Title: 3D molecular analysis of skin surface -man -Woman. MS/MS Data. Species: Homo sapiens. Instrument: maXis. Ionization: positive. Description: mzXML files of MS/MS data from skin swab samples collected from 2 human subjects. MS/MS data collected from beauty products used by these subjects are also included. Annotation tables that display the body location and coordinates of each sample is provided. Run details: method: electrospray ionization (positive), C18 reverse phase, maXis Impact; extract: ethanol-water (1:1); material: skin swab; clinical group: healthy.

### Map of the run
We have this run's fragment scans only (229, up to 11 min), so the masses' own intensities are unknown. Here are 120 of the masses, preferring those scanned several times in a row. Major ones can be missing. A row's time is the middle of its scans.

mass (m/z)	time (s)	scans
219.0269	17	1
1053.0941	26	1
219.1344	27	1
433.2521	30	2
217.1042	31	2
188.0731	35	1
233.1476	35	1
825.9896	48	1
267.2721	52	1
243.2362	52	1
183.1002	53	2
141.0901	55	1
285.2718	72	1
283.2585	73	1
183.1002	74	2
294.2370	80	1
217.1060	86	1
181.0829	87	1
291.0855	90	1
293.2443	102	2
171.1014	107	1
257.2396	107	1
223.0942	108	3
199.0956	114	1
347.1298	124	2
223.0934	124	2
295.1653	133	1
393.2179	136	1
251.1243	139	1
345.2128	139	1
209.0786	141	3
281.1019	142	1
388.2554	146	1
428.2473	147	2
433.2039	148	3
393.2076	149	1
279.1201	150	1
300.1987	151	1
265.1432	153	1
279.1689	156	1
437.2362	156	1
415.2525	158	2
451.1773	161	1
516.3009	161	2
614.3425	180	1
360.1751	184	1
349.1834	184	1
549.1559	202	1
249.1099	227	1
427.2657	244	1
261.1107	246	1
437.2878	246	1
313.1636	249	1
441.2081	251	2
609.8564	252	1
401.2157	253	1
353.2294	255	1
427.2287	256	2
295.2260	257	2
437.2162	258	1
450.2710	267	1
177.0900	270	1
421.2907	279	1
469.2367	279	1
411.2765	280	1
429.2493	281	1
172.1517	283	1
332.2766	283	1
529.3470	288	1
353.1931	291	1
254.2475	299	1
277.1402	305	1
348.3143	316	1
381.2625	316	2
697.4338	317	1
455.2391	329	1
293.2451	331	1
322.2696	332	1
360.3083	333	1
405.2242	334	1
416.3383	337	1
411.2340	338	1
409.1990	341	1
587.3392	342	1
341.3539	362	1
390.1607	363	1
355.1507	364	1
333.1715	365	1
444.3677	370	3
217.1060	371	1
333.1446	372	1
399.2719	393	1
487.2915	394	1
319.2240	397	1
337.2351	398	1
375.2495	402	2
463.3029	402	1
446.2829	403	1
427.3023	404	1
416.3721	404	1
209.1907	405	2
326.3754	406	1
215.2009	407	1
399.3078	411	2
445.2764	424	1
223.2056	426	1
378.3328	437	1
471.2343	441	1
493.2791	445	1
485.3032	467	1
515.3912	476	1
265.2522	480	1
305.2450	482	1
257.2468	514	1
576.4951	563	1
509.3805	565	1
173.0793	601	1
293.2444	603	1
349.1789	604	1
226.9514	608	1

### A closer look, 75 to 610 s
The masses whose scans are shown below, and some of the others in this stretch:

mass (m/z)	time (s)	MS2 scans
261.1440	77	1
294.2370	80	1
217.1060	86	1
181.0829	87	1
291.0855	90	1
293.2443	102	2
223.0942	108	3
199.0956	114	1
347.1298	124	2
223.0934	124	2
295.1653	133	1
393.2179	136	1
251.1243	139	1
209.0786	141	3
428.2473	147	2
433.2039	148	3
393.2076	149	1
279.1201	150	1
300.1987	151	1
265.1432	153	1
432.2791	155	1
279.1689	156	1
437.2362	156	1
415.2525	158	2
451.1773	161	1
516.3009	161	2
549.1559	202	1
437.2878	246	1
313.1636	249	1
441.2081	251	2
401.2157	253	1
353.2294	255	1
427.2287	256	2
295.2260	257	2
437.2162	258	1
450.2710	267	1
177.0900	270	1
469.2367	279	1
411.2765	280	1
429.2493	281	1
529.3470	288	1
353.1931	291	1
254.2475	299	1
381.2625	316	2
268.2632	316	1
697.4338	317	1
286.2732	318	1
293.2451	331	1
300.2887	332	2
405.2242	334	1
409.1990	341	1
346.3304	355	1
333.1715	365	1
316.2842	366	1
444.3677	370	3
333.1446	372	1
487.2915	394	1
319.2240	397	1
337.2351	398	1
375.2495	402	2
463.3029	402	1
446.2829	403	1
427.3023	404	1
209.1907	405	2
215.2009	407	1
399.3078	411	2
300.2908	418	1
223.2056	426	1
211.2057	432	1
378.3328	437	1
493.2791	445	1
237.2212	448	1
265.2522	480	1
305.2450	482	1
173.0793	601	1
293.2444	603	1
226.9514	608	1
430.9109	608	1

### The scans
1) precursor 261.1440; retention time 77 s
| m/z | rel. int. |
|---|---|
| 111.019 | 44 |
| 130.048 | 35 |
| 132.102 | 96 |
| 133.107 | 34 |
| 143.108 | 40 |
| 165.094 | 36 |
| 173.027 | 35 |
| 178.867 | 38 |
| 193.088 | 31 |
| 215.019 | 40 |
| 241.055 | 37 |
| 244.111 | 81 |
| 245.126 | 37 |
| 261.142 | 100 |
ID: Best ion formula, uncertain: C11H21N2O5+. A better scan would help confirm this. Much of the strong signal is not assigned to this ion.

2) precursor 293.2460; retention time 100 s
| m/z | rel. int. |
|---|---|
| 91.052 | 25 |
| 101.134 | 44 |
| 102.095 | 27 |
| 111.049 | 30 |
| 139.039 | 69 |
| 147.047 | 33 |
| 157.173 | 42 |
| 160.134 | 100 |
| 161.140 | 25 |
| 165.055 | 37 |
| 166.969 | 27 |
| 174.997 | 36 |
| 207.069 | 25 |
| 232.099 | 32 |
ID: [M+H]+ of C14H32N2O4; best candidate, uncertain: Edetol, CC(O)CN(CCN(CC(C)O)CC(C)O)CC(C)O. Much of the strong signal is not assigned to this ion.

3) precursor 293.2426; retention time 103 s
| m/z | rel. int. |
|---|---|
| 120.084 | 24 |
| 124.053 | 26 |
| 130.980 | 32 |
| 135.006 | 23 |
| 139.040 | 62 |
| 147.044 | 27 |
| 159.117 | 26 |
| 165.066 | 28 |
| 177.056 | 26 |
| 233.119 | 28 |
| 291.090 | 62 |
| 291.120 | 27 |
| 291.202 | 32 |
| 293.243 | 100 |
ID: Best ion formula, uncertain: C14H33N2O4+. Much of the strong signal is not assigned to this ion.

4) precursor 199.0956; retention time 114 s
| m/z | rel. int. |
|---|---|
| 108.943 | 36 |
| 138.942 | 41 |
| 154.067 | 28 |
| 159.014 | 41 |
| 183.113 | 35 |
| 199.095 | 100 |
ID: Best ion formula, uncertain: C10H15O4+. A better scan would help confirm this. Much of the strong signal is not assigned to this ion.

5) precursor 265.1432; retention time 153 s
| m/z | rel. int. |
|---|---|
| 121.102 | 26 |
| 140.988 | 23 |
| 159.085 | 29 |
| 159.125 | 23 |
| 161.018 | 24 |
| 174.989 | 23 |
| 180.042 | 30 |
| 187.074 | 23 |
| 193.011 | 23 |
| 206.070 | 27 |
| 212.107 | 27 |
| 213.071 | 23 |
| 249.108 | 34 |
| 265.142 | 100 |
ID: Best ion formula, uncertain: C15H21O4+. A better scan would help confirm this. Much of the strong signal is not assigned to this ion.

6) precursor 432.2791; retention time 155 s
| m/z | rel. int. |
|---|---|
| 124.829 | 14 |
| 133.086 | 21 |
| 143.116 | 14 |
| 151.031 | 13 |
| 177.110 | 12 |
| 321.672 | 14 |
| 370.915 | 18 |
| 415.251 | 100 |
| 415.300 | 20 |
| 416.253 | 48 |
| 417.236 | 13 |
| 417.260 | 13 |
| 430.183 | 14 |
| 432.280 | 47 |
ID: Best ion formula, uncertain: C18H42NO10+. This spectrum alone may not be enough to confirm it.
Peak assignments: 133.086 C6H13O3+; 415.251 C18H39O10+; 432.280 precursor

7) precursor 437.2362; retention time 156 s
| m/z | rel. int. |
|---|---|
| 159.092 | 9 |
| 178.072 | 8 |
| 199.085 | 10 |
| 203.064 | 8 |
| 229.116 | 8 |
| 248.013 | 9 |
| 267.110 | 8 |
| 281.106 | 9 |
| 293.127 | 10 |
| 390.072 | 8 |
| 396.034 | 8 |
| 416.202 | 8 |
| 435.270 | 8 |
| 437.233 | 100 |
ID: Best ion formula, uncertain: C18H38NaO10+. Another ion of the same compound would help confirm this.

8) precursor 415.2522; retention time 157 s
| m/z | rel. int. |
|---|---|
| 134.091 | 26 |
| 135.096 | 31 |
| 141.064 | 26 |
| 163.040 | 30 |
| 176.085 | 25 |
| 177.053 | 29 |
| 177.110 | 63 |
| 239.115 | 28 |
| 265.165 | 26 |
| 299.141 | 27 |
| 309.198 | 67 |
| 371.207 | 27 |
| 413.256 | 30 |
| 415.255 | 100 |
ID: Best ion formula, uncertain: C18H39O10+. A better scan would help confirm this. Much of the strong signal is not assigned to this ion.

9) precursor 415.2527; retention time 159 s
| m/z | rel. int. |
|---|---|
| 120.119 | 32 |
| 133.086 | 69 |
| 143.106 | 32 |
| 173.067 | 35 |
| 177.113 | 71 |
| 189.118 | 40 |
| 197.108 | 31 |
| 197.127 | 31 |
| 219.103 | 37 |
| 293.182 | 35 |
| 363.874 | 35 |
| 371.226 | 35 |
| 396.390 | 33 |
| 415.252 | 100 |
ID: Best ion formula, uncertain: C18H39O10+. A better scan would help confirm this. Much of the strong signal is not assigned to this ion.

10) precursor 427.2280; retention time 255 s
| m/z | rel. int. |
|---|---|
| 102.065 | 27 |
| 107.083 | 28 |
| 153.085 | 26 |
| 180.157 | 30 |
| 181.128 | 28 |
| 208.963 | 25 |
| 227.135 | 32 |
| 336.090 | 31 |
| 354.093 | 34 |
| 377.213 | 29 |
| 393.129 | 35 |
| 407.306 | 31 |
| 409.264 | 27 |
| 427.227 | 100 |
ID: Best ion formula, uncertain: C20H36NaO8+. Another ion of the same compound would help confirm this. Much of the strong signal is not assigned to this ion.

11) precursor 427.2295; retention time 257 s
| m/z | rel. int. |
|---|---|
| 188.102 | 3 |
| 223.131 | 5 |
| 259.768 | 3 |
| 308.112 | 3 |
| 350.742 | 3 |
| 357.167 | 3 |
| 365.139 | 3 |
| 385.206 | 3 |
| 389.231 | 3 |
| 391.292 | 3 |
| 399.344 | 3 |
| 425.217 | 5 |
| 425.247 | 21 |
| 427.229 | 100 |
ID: Ion formula C20H36NaO8+; adduct and structure open. Another ion of the same compound would help confirm this.

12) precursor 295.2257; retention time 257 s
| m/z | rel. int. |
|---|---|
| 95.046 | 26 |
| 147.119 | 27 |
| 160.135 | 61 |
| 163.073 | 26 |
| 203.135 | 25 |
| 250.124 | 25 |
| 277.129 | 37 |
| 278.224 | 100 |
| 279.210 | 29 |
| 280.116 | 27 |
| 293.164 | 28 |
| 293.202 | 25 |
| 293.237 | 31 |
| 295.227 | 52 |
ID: Best ion formula, uncertain: C18H31O3+. Much of the strong signal is not assigned to this ion.

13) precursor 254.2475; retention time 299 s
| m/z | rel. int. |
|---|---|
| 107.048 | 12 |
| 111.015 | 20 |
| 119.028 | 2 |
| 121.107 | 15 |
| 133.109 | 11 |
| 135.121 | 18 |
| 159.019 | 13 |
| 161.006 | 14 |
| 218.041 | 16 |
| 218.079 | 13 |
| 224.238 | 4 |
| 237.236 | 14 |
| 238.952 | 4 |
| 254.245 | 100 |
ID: Best ion formula, uncertain: C16H32NO+. Another ion of the same compound would help confirm this. Much of the strong signal is not assigned to this ion.

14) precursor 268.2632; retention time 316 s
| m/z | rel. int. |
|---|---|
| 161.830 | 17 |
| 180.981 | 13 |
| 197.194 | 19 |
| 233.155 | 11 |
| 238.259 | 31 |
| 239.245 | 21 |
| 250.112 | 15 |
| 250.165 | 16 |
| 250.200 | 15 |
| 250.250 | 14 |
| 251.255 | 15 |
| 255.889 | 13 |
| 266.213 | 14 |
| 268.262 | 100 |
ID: Best ion formula, uncertain: C17H34NO+. Another ion of the same compound would help confirm this. Much of the strong signal is not assigned to this ion.

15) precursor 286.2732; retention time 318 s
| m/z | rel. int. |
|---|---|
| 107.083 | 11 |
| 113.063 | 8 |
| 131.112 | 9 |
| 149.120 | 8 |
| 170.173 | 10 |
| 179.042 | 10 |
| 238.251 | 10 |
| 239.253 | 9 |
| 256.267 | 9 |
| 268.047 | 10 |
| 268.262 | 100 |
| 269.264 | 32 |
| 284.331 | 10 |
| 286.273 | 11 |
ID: Likely formula C17H35NO2 ([M+H]+, ion C17H36NO2+).
Peak assignments: 238.251 C16H32N+; 268.262 C17H34NO+; 286.273 precursor

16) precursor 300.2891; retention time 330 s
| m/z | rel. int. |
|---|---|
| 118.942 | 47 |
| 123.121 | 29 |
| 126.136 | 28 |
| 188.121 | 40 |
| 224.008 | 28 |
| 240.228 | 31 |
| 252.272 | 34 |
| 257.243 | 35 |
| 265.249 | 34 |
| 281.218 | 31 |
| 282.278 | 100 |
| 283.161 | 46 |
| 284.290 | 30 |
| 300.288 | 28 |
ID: Best ion formula, uncertain: C18H38NO2+. Much of the strong signal is not assigned to this ion.

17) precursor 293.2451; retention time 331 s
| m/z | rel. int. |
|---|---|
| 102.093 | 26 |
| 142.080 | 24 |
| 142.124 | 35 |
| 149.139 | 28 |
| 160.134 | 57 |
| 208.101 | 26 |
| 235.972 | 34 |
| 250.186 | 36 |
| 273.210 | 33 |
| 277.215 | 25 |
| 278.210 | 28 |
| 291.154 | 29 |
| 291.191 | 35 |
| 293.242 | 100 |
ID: [M+H]+ of C14H32N2O4; best candidate, uncertain: Edetol, CC(O)CN(CCN(CC(C)O)CC(C)O)CC(C)O. Much of the strong signal is not assigned to this ion.

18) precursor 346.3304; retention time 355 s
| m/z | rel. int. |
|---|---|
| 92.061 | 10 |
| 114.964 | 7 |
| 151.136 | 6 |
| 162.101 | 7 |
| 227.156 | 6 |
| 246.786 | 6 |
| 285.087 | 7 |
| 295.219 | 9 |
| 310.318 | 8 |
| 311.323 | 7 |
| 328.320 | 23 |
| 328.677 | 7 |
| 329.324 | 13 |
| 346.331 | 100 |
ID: Best ion formula, uncertain: C20H44NO3+. A better scan would help confirm this.

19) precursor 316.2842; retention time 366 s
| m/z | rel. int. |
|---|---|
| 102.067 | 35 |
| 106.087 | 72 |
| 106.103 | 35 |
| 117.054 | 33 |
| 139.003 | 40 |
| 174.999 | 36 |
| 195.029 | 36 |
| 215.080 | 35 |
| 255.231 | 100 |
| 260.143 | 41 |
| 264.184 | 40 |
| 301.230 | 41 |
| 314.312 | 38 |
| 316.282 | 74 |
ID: Best ion formula, uncertain: C18H38NO3+.

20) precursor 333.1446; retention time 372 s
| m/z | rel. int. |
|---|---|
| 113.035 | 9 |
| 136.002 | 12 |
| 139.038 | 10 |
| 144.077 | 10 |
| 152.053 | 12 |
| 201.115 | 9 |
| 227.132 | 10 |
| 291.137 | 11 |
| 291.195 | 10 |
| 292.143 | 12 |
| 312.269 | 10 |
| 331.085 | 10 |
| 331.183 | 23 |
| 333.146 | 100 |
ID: Best ion formula, uncertain: C20H22NaO3+. Another ion of the same compound would help confirm this.

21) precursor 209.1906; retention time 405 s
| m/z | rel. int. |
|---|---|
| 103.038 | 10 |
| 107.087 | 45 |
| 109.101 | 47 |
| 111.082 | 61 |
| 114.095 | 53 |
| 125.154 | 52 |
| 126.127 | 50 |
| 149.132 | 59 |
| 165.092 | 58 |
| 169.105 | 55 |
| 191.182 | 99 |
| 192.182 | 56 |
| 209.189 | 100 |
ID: Ion formula C14H25O+; adduct and structure open. A better scan would help confirm this. Much of the strong signal is not assigned to this ion.

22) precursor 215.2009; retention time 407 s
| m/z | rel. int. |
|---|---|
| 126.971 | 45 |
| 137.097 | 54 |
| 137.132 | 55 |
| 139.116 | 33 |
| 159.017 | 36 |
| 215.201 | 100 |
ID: Best ion formula, uncertain: C13H27O2+. Much of the strong signal is not assigned to this ion.

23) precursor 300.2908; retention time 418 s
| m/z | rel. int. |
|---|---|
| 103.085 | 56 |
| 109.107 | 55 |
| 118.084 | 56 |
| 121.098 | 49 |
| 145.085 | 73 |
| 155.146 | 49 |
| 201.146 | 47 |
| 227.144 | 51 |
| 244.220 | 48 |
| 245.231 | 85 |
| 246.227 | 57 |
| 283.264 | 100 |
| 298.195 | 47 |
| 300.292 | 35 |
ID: Best ion formula, uncertain: C18H38NO2+. Much of the strong signal is not assigned to this ion.

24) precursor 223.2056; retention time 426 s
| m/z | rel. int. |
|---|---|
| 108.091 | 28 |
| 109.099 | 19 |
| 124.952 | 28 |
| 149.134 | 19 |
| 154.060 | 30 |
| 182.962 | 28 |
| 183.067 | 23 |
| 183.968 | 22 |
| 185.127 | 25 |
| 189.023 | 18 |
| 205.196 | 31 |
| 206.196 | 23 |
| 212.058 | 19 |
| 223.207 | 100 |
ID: Best ion formula, uncertain: C15H27O+. Much of the strong signal is not assigned to this ion.

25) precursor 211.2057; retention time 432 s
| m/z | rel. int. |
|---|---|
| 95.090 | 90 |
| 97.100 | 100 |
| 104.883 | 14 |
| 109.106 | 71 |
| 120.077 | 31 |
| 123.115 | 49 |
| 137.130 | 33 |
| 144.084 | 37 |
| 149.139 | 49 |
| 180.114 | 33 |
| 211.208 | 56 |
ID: Best ion formula, uncertain: C14H27O+. Much of the strong signal is not assigned to this ion.

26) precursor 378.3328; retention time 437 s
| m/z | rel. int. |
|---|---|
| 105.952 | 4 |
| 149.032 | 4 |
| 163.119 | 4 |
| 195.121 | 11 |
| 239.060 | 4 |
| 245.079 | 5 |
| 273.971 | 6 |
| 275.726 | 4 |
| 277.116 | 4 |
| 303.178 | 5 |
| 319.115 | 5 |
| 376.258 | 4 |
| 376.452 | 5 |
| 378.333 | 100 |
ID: Ion formula C22H45NNaO2+; adduct and structure open. Another ion of the same compound would help confirm this.

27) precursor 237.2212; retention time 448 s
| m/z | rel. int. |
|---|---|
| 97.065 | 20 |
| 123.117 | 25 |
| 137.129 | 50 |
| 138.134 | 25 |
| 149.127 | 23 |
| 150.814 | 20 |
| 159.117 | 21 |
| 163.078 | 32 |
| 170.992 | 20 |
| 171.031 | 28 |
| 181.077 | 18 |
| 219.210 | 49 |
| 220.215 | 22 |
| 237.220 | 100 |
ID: Best ion formula, uncertain: C16H29O+. Much of the strong signal is not assigned to this ion.

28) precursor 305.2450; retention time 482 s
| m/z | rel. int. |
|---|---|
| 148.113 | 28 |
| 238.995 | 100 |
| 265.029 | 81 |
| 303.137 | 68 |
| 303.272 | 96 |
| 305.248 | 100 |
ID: Ion formula C18H34NaO2+; adduct and structure open. Another ion of the same compound would help confirm this.

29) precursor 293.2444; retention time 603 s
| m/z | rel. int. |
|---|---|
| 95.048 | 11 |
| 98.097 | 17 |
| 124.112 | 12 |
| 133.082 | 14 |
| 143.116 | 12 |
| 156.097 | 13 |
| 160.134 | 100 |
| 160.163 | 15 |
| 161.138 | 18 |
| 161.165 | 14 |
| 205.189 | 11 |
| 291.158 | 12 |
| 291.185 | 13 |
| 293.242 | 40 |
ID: Likely Edetol, CC(O)CN(CCN(CC(C)O)CC(C)O)CC(C)O or a close isomer (C14H32N2O4, [M+H]+).
Peak assignments: 95.048 C6H7O+; 98.097 C6H12N+; 124.112 C8H14N+; 160.134 C8H18NO2+; 161.165 C8H21N2O+; 293.242 precursor
Possible structures for C14H32N2O4 [M+H]+ (probability): Edetol, CC(O)CN(CCN(CC(C)O)CC(C)O)CC(C)O: 0.47; OCCCN(CCCO)CCN(CCCO)CCCO: 0.15; not listed: 0.38

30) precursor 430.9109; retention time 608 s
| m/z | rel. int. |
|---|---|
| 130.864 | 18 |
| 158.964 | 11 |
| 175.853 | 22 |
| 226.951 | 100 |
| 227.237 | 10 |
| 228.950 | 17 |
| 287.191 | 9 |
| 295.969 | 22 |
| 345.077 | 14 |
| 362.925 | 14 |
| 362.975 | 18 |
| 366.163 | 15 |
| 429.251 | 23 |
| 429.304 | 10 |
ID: Reads as salt cluster ion.

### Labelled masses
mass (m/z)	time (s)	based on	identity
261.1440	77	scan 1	tentatively C11H21N2O5+ (the spectrum may be mixed)
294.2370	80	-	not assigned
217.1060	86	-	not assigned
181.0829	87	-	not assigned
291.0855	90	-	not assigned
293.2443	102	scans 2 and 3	tentatively Edetol, C14H32N2O4 [M+H]+ (the spectrum may be mixed), usually a lab contaminant
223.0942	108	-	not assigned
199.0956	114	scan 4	tentatively C10H15O4+ (the spectrum may be mixed)
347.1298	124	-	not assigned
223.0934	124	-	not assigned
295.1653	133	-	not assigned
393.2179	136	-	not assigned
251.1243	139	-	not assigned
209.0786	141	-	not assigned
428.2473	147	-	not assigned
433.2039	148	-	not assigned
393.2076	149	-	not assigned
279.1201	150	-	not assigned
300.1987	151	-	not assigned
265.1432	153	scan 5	tentatively C15H21O4+ (the spectrum may be mixed)
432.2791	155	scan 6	tentatively C18H42NO10+
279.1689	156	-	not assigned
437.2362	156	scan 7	tentatively C18H38NaO10+
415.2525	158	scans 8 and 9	tentatively C18H39O10+ (the spectrum may be mixed)
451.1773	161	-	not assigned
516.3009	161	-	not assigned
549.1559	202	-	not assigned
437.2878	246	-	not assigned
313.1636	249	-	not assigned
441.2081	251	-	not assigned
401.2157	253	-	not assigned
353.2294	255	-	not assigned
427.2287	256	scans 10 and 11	tentatively C20H36NaO8+ (the spectrum may be mixed)
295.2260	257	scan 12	tentatively C18H31O3+ (the spectrum may be mixed)
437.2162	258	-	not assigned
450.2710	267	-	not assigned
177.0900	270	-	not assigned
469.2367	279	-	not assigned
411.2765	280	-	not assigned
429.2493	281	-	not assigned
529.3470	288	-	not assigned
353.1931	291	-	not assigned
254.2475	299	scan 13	tentatively C16H32NO+ (the spectrum may be mixed)
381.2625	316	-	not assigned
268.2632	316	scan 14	tentatively C17H34NO+ (the spectrum may be mixed)
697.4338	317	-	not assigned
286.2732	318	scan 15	probably C17H35NO2 [M+H]+
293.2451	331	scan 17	tentatively Edetol, C14H32N2O4 [M+H]+ (the spectrum may be mixed), usually a lab contaminant
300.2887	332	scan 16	tentatively C18H38NO2+ (the spectrum may be mixed)
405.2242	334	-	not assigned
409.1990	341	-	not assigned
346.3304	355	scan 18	tentatively C20H44NO3+
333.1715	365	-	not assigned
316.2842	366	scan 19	tentatively C18H38NO3+
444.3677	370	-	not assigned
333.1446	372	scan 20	tentatively C20H22NaO3+
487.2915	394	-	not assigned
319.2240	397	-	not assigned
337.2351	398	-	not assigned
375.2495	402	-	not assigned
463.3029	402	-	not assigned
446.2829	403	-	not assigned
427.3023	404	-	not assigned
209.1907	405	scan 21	probably C14H25O+ (the spectrum may be mixed)
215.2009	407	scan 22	tentatively C13H27O2+ (the spectrum may be mixed)
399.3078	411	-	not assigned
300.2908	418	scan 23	tentatively C18H38NO2+ (the spectrum may be mixed)
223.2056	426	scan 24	tentatively C15H27O+ (the spectrum may be mixed)
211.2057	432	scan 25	tentatively C14H27O+ (the spectrum may be mixed)
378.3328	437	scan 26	probably C22H45NNaO2+
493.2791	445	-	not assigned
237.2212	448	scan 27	tentatively C16H29O+ (the spectrum may be mixed)
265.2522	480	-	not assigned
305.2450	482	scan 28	probably C18H34NaO2+
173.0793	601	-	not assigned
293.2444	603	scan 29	likely Edetol or an isomer, C14H32N2O4 [M+H]+, usually a lab contaminant
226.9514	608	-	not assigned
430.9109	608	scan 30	probably a salt cluster ion